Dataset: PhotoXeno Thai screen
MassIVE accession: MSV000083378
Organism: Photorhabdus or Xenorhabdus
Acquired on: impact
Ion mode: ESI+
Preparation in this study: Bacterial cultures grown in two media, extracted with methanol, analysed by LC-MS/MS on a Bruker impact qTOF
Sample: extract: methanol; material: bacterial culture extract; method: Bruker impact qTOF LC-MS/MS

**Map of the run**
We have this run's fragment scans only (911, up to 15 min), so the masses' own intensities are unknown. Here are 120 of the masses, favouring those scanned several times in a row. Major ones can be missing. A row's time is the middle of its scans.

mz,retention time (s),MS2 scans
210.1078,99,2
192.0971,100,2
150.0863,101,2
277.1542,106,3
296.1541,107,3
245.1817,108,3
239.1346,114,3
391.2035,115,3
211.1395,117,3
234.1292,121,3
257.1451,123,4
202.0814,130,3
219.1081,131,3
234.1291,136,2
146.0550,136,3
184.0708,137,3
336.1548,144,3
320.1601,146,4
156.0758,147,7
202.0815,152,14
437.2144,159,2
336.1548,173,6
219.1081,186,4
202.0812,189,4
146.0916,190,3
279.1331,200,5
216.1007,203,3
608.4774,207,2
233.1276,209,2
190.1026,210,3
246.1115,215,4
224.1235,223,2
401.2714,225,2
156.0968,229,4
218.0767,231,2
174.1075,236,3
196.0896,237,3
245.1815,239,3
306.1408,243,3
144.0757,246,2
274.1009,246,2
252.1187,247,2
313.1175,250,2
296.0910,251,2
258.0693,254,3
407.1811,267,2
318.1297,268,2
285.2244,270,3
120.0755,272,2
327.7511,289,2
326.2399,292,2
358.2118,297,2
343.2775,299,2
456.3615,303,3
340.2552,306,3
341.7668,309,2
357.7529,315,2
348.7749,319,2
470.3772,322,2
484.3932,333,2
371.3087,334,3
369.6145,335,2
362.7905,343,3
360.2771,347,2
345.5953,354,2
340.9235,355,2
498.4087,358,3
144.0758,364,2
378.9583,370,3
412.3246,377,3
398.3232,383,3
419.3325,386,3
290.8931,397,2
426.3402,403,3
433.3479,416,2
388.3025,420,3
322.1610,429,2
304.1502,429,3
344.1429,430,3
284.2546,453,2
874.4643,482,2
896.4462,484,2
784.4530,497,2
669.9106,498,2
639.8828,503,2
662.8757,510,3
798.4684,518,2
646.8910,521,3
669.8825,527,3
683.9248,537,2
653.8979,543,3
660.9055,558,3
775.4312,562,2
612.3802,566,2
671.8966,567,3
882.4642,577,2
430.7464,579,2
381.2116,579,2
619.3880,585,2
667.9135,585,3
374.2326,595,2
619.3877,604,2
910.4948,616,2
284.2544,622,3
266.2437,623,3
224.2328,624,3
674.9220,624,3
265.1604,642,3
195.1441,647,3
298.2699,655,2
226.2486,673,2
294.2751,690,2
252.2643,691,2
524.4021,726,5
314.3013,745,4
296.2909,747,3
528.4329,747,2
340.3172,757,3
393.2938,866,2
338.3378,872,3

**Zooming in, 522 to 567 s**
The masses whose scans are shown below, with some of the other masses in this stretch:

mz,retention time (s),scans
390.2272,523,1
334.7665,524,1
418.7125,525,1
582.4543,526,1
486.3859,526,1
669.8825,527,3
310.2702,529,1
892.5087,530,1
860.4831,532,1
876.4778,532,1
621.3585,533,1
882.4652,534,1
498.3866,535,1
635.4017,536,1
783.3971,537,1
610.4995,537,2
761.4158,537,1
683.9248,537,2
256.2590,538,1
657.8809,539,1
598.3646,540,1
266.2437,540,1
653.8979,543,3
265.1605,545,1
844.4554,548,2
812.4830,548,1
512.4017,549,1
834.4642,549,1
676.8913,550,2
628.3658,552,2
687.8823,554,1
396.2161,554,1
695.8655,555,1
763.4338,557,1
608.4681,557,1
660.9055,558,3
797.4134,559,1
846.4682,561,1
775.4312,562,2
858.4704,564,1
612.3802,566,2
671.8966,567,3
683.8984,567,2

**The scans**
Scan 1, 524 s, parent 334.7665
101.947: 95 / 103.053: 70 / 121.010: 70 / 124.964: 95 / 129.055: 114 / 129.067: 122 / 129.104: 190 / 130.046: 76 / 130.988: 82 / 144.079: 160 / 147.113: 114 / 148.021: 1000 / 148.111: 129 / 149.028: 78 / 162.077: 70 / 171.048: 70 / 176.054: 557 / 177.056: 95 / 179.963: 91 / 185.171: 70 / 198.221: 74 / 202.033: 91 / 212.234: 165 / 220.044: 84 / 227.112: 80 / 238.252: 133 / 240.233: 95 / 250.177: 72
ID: Formula: undetermined. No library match.

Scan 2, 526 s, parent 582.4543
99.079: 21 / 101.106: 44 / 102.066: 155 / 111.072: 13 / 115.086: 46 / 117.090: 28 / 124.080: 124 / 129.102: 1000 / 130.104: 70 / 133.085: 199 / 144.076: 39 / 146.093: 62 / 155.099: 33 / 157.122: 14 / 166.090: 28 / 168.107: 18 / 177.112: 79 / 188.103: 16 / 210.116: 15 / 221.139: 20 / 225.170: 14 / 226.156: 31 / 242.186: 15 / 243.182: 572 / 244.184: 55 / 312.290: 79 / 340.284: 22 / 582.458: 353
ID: The ion is C31H60N5O5+.
Annotated peaks: 582.458: C31H60N5O5+ precursor; 312.290: C19H38NO2+; 129.102: C6H13N2O+; 115.086: C5H11N2O+; 102.066: C3H8N3O+; 101.106: C5H13N2+

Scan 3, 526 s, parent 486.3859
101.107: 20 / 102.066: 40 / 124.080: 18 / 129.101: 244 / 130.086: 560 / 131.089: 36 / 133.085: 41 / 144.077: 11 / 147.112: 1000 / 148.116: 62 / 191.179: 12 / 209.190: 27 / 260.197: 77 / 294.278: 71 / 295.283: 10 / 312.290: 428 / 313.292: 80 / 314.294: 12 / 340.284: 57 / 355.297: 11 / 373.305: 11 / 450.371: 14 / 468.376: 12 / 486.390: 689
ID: C26H52N3O5+; most likely C26H51N3O5 as [M+H]+. No structure assigned. Likely class: Polypeptides.
Structure candidates for C26H51N3O5 [M+H]+, most likely first: CCCCCCCCCCCC(O)CC(=O)NC(C(=O)NC(CCCCN)C(=O)O)C(C)CC (in silico), p=0.09; CCCCCCCCCCCC(O)CC(=O)NC(CC(C)C)C(=O)NC(CCCCN)C(=O)O (in silico), p=0.04; something else, p=0.87
Annotated peaks: 486.390: C26H52N3O5+ precursor; 340.284: C20H38NO3+; 312.290: C19H38NO2+; 294.278: C19H36NO+; 147.112: C6H15N2O2+; 130.086: C6H12NO2+; 129.101: C6H13N2O+

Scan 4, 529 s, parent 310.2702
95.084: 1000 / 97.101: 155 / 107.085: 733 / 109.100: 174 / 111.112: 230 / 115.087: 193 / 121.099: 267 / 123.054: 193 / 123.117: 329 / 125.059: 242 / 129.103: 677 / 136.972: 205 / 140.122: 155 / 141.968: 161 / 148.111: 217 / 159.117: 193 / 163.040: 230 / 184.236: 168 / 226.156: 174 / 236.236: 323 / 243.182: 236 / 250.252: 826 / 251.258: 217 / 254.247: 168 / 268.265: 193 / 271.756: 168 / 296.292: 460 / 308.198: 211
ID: Best ion formula, uncertain: C19H36NO2+.

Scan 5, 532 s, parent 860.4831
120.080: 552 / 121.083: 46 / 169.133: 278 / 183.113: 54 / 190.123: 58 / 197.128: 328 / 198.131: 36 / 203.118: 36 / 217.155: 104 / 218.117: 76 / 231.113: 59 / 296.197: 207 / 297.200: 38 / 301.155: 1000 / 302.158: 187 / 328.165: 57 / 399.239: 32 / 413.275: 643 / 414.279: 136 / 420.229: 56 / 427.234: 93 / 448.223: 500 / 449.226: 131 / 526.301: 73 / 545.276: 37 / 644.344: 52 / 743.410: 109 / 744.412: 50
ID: Tentatively xentrivalpeptide A, CC(C)C(NC(=O)Cc1ccccc1)C(=O)NC1C(=O)NC(Cc2ccccc2)C(=O)N2CCCC2C(=O)NC(C(C)C)C(=O)NC(C(C)C)C(=O)NC(C(C)C)C(=O)OC1C or a related isomer (C46H65N7O9, [M+H]+).
Structure candidates for C46H65N7O9 [M+H]+, most likely first: xentrivalpeptide A, CC(C)C(NC(=O)Cc1ccccc1)C(=O)NC1C(=O)NC(Cc2ccccc2)C(=O)N2CCCC2C(=O)NC(C(C)C)C(=O)NC(C(C)C)C(=O)NC(C(C)C)C(=O)OC1C, p=0.14; something else, p=0.86
Annotated peaks: 218.117: C13H16NO2+; 217.155: C10H21N2O3+; 197.128: C10H17N2O2+; 190.123: C12H16NO+; 183.113: C9H15N2O2+; 169.133: C9H17N2O+; 120.080: C8H10N+

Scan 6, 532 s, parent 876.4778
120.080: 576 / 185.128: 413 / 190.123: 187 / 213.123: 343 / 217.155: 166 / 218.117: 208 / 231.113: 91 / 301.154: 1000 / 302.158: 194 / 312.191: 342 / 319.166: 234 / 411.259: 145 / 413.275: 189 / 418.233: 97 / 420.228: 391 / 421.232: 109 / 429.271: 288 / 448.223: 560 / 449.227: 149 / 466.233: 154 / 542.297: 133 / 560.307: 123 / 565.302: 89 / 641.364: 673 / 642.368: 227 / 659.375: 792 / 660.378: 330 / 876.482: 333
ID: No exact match. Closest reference: xentrivalpeptide A, CC(C)C(NC(=O)Cc1ccccc1)C(=O)NC1C(=O)NC(Cc2ccccc2)C(=O)N2CCCC2C(=O)NC(C(C)C)C(=O)NC(C(C)C)C(=O)NC(C(C)C)C(=O)OC1C ([M+H]+ 860.4917), shifted by +15.9949 (+O). 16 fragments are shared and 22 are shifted. Formula C46H65N7O10, [M+H]+. Likely change: an extra oxygen (hydroxylated or oxidized form).
Annotated peaks: 876.482: C46H66N7O10+ precursor; 218.117: C13H16NO2+; 217.155: C10H21N2O3+; 190.123: C12H16NO+; 120.080: C8H10N+

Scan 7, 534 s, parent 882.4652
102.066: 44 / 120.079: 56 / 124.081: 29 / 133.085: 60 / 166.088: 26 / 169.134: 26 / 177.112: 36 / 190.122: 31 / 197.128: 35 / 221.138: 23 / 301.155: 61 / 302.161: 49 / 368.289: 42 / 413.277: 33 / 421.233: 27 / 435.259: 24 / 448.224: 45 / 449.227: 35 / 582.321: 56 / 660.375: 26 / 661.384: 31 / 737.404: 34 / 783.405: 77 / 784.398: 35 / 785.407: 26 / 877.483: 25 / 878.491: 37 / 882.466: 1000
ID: Appears at about the same time as scan 5, and the two masses fit one molecule, C46H65N7O9, as [M+H]+ there and [M+Na]+ here. Tentatively xentrivalpeptide A, CC(C)C(NC(=O)Cc1ccccc1)C(=O)NC1C(=O)NC(Cc2ccccc2)C(=O)N2CCCC2C(=O)NC(C(C)C)C(=O)NC(C(C)C)C(=O)NC(C(C)C)C(=O)OC1C or a related isomer (C46H65N7O9, [M+Na]+). Another ion of the same compound would help confirm this.
Annotated peaks: 882.466: C46H65N7NaO9+ precursor; 190.122: C12H16NO+; 169.134: C9H17N2O+; 102.066: C3H8N3O+

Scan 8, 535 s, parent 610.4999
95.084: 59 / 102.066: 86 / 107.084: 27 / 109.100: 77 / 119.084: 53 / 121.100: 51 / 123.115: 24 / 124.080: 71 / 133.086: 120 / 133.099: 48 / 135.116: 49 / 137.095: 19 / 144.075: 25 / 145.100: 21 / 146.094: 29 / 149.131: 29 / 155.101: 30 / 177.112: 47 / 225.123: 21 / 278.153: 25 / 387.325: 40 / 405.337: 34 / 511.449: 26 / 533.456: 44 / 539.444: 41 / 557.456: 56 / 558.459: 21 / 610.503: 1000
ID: C36H68NO6+; most likely C36H64O6 as [M+NH4]+. No structure assigned.
Annotated peaks: 610.503: C36H68NO6+ precursor; 557.456: C36H61O4+ loss of 2 H2O + NH3; 539.444: C36H59O3+; 533.456: C34H61O4+ loss of C2H7NO2; 511.449: C35H59O2+; 405.337: C26H45O3+; 149.131: C11H17+; 145.100: C11H13+; 137.095: C9H13O+; 135.116: C10H15+; 133.099: C10H13+; 123.115: C9H15+; 121.100: C9H13+; 119.084: C9H11+; 109.100: C8H13+; 107.084: C8H11+; 95.084: C7H11+

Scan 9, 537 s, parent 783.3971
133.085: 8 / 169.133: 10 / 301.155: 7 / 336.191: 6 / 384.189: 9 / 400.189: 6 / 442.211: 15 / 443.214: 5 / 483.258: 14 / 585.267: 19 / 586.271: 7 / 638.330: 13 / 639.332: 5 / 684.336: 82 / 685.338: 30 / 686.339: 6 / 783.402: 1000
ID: C41H56N6NaO8+; most likely C41H56N6O8 as [M+Na]+. No structure assigned. Likely class: Peptidomimetics. Another ion of the same compound would help confirm this.
Annotated peaks: 783.402: C41H56N6NaO8+ precursor; 169.133: C9H17N2O+

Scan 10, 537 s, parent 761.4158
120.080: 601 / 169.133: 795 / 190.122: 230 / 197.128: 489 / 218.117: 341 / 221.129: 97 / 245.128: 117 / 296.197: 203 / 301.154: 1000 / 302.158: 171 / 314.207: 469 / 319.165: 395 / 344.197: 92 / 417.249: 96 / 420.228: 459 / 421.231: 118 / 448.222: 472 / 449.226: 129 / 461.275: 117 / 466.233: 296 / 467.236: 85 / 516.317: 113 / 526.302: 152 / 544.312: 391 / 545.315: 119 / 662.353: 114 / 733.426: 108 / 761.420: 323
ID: Comes out with scan 9, and the two masses fit one molecule, C41H56N6O8, as [M+Na]+ there and [M+H]+ here. The ion is then C41H57N6O8+.
Structure candidates for C41H56N6O8 [M+H]+, most likely first: xentrivalpeptide Q, CC(C)C(NC(=O)Cc1ccccc1)C(=O)NC1C(=O)NC(Cc2ccccc2)C(=O)N2CCCC2C(=O)NC(C(C)C)C(=O)NC(C(C)C)C(=O)OC1C, p=0.13; something else, p=0.87
Annotated peaks: 761.420: C41H57N6O8+ precursor; 733.426: C40H57N6O7+ loss of CO; 662.353: C36H48N5O7+ loss of C5H9NO; 218.117: C13H16NO2+; 197.128: C10H17N2O2+; 190.122: C12H16NO+; 169.133: C9H17N2O+; 120.080: C8H10N+

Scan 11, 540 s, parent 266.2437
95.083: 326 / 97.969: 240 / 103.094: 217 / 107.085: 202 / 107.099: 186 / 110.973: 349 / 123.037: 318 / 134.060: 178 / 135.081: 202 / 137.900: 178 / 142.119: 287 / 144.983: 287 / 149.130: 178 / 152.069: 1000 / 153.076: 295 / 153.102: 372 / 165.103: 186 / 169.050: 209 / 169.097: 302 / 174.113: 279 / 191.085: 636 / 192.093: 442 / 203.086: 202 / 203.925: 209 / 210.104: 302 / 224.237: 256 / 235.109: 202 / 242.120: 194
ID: Best ion formula, uncertain: C15H33NNaO+. Another ion of the same compound would help confirm this. Some main peaks are unassigned, so the spectrum may be mixed.

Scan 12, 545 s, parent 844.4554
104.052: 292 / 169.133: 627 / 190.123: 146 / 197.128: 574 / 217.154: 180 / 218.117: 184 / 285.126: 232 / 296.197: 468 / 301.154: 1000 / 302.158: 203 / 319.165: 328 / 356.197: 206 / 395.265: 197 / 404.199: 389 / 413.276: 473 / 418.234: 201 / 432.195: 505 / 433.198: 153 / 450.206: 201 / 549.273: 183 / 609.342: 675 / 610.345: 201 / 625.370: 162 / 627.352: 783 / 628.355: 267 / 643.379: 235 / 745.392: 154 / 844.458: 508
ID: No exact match. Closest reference: xentrivalpeptide A, CC(C)C(NC(=O)Cc1ccccc1)C(=O)NC1C(=O)NC(Cc2ccccc2)C(=O)N2CCCC2C(=O)NC(C(C)C)C(=O)NC(C(C)C)C(=O)NC(C(C)C)C(=O)OC1C ([M+H]+ 860.4917), shifted by -16.0313 (-CH4). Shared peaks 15, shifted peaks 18. Likely C45H61N7O9, observed as [M+H]+. Treat the relationship as a lead only.
Annotated peaks: 844.458: C45H62N7O9+ precursor; 745.392: C40H53N6O8+ loss of C5H9NO; 218.117: C13H16NO2+; 217.154: C10H21N2O3+; 197.128: C10H17N2O2+; 190.123: C12H16NO+; 169.133: C9H17N2O+

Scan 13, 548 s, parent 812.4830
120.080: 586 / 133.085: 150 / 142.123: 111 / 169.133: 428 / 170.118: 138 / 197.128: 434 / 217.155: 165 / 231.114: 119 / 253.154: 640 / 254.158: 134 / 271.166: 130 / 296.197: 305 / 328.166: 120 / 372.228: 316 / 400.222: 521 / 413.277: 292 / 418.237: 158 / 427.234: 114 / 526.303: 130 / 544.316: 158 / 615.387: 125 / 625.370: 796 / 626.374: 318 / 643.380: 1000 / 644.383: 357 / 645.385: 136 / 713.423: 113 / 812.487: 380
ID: Tentatively Xentrivalpeptide D, CCCC(=O)NC(C(=O)NC1C(=O)NC(Cc2ccccc2)C(=O)N2CCCC2C(=O)NC(C(C)C)C(=O)NC(C(C)C)C(=O)NC(C(C)C)C(=O)OC1C)C(C)C or a related isomer (C42H65N7O9, [M+H]+). Likely class: Peptidomimetics.
Structure candidates for C42H65N7O9 [M+H]+, most likely first: Xentrivalpeptide D, CCCC(=O)NC(C(=O)NC1C(=O)NC(Cc2ccccc2)C(=O)N2CCCC2C(=O)NC(C(C)C)C(=O)NC(C(C)C)C(=O)NC(C(C)C)C(=O)OC1C)C(C)C, p=0.26; something else, p=0.74
Annotated peaks: 812.487: C42H66N7O9+ precursor; 713.423: C37H57N6O8+ loss of C5H9NO; 197.128: C10H17N2O2+; 170.118: C9H16NO2+; 169.133: C9H17N2O+; 142.123: C8H16NO+; 120.080: C8H10N+

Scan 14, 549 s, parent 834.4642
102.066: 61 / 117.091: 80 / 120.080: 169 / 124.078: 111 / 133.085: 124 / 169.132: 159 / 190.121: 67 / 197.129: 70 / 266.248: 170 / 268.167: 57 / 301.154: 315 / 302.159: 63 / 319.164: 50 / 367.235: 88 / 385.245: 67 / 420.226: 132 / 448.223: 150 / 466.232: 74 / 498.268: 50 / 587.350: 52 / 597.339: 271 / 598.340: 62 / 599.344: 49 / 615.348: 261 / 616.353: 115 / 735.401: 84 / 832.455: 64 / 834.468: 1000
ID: Appears at about the same time as scan 13, and together they fit one molecule, C42H65N7O9, as [M+H]+ there and [M+Na]+ here. Tentatively Xentrivalpeptide D, CCCC(=O)NC(C(=O)NC1C(=O)NC(Cc2ccccc2)C(=O)N2CCCC2C(=O)NC(C(C)C)C(=O)NC(C(C)C)C(=O)NC(C(C)C)C(=O)OC1C)C(C)C or a related isomer (C42H65N7O9, [M+Na]+). Likely class: Peptidomimetics. Another ion of the same compound would help confirm this.
Annotated peaks: 834.468: C42H65N7NaO9+ precursor; 266.248: C17H32NO+; 169.132: C9H17N2O+; 120.080: C8H10N+; 117.091: C6H13O2+; 102.066: C3H8N3O+

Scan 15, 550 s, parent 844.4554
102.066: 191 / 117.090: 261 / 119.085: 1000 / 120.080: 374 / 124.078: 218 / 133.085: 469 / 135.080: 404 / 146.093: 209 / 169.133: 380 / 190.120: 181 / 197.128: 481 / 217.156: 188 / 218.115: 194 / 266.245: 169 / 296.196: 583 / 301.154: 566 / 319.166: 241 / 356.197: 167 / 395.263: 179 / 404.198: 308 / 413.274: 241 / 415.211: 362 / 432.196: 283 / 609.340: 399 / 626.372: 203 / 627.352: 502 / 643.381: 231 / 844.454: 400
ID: Best ion formula, uncertain: C45H62N7O9+.
Annotated peaks: 844.454: C45H62N7O9+ precursor; 266.245: C17H32NO+; 217.156: C15H21O+; 197.128: C10H17N2O2+; 190.120: C12H16NO+; 169.133: C9H17N2O+; 135.080: C9H11O+; 120.080: C8H10N+; 119.085: C9H11+; 117.090: C6H13O2+; 102.066: C3H8N3O+

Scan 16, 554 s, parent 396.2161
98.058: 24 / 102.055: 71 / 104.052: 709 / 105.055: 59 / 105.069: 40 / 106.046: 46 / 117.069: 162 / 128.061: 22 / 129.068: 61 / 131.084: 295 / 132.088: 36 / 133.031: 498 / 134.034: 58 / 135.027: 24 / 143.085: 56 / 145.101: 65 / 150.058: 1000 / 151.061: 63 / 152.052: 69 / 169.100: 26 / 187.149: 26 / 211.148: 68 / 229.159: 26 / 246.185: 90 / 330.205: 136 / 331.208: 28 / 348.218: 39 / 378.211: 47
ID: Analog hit: 3-hydroxydecanoyl methionine | CCCCCCCC(O)CC(=O)NC(CCSC)C(=O)O | [M+H]+ | delta +76.0313 | +C6H4. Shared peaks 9, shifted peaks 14. Likely C21H33NO4S, observed as [M+H]+. Treat the relationship as a lead only.
Annotated peaks: 378.211: C21H32NO3S+ loss of H2O; 169.100: C13H13+; 150.058: C5H12NO2S+; 145.101: C11H13+; 143.085: C11H11+; 133.031: C5H9O2S+; 131.084: C10H11+; 104.052: C4H10NS+; 102.055: C4H8NO2+; 98.058: C5H8NO+

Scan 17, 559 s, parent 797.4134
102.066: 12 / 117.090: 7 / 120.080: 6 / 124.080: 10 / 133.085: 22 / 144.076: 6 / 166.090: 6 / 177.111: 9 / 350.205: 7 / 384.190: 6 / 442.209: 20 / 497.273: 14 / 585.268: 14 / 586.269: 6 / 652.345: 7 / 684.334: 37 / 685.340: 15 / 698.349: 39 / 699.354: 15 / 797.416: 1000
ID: C42H58N6NaO8+; most likely C42H58N6O8 as [M+Na]+. No structure assigned. Likely class: Peptidomimetics. Another ion of the same compound would help confirm this.
Annotated peaks: 797.416: C42H58N6NaO8+ precursor; 117.090: C6H13O2+; 102.066: C3H8N3O+

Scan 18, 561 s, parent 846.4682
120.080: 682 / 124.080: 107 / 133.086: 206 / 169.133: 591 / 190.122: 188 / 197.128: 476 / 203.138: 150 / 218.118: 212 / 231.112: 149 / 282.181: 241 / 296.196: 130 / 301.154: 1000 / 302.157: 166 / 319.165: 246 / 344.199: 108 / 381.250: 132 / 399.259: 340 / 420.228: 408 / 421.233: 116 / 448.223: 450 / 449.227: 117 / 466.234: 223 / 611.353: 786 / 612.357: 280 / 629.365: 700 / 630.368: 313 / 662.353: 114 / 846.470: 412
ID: Tentatively Xentrivalpeptide O, CCC1NC(=O)C(C(C)C)NC(=O)C2CCCN2C(=O)C(Cc2ccccc2)NC(=O)C(NC(=O)C(NC(=O)Cc2ccccc2)C(C)C)C(C)OC(=O)C(C(C)C)NC1=O or a related isomer (C45H63N7O9, [M+H]+). Likely class: Peptidomimetics.
Annotated peaks: 846.470: C45H64N7O9+ precursor; 231.112: C13H15N2O2+; 218.118: C13H16NO2+; 203.138: C9H19N2O3+; 197.128: C10H17N2O2+; 190.122: C12H16NO+; 169.133: C9H17N2O+; 120.080: C8H10N+

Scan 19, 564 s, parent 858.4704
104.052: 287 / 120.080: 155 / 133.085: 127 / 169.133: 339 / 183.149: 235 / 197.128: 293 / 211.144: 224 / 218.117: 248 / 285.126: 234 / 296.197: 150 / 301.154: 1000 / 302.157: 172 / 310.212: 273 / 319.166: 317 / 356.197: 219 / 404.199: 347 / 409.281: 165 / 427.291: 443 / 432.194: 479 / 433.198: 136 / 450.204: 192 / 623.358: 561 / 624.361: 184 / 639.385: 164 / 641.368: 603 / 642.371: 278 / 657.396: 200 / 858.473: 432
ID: Best ion formula, uncertain: C46H64N7O9+.
Annotated peaks: 858.473: C46H64N7O9+ precursor; 218.117: C13H16NO2+; 211.144: C11H19N2O2+; 197.128: C10H17N2O2+; 183.149: C10H19N2O+; 169.133: C9H17N2O+; 120.080: C8H10N+

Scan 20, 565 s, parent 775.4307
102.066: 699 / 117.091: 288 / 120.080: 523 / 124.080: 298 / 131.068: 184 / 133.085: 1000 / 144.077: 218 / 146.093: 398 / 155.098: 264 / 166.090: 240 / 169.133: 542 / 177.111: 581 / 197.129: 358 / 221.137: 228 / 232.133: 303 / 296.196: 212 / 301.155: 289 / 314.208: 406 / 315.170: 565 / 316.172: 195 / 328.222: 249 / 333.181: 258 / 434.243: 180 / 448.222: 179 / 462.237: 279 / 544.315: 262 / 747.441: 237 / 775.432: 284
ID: Appears at about the same time as scan 17, and the two masses fit one molecule, C42H58N6O8, as [M+Na]+ there and [M+H]+ here. That would make the ion C42H59N6O8+.
Annotated peaks: 775.432: C42H59N6O8+ precursor; 747.441: C41H59N6O7+ loss of CO; 232.133: C14H18NO2+; 197.129: C10H17N2O2+; 169.133: C9H17N2O+; 146.093: C5H12N3O2+; 144.077: C5H10N3O2+; 120.080: C8H10N+; 117.091: C6H13O2+; 102.066: C3H8N3O+

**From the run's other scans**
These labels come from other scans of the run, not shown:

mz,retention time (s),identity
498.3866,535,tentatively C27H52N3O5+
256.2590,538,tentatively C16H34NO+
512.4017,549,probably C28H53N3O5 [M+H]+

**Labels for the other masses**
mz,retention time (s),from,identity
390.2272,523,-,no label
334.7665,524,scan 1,no label
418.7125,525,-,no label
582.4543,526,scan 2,C31H60N5O5+
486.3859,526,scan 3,probably C26H51N3O5 [M+H]+
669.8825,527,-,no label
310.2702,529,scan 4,tentatively C19H36NO2+
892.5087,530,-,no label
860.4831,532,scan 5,"tentatively xentrivalpeptide A or an isomer, C46H65N7O9 [M+H]+"
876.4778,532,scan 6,probably C46H65N7O10 [M+H]+
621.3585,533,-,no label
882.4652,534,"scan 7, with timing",probably [M+Na]+ of the molecule that gives 860.4831 (tentatively xentrivalpeptide A or an isomer)
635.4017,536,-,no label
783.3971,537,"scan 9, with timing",probably [M+Na]+ of the molecule that gives 761.4158 (C41H56N6O8)
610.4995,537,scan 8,probably C36H64O6 [M+NH4]+
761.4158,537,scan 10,probably C41H56N6O8 [M+H]+
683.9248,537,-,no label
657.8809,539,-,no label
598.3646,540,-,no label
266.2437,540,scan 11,tentatively C15H33NNaO+ (the spectrum may be mixed)
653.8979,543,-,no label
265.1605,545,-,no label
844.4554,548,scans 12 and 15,probably C45H61N7O9 [M+H]+
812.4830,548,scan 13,"tentatively Xentrivalpeptide D or an isomer, C42H65N7O9 [M+H]+"
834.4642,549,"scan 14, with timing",probably [M+Na]+ of the molecule that gives 812.4830 (tentatively Xentrivalpeptide D or an isomer)
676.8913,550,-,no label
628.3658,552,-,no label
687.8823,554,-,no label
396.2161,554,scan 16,probably C21H33NO4S [M+H]+
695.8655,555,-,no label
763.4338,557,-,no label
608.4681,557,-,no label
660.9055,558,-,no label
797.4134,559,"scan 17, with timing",probably [M+Na]+ of the molecule that gives 775.4312 (C42H58N6O8)
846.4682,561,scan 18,"tentatively Xentrivalpeptide O or an isomer, C45H63N7O9 [M+H]+"
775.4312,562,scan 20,probably C42H58N6O8 [M+H]+
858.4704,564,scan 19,tentatively C46H64N7O9+
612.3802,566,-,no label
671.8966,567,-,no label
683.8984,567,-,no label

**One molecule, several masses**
- At 532 s, 2 masses probably come from one molecule, tentatively xentrivalpeptide A or an isomer (C46H65N7O9): 860.4831 [M+H]+ and 882.4652 [M+Na]+.
- At 537 s, 2 masses probably come from one molecule, C41H56N6O8: 761.4158 [M+H]+ and 783.3971 [M+Na]+.
- At 548 s, 2 masses probably come from one molecule, tentatively Xentrivalpeptide D or an isomer (C42H65N7O9): 812.4830 [M+H]+ and 834.4642 [M+Na]+.
- At 562 s, 2 masses probably come from one molecule, C42H58N6O8: 775.4312 [M+H]+ and 797.4134 [M+Na]+.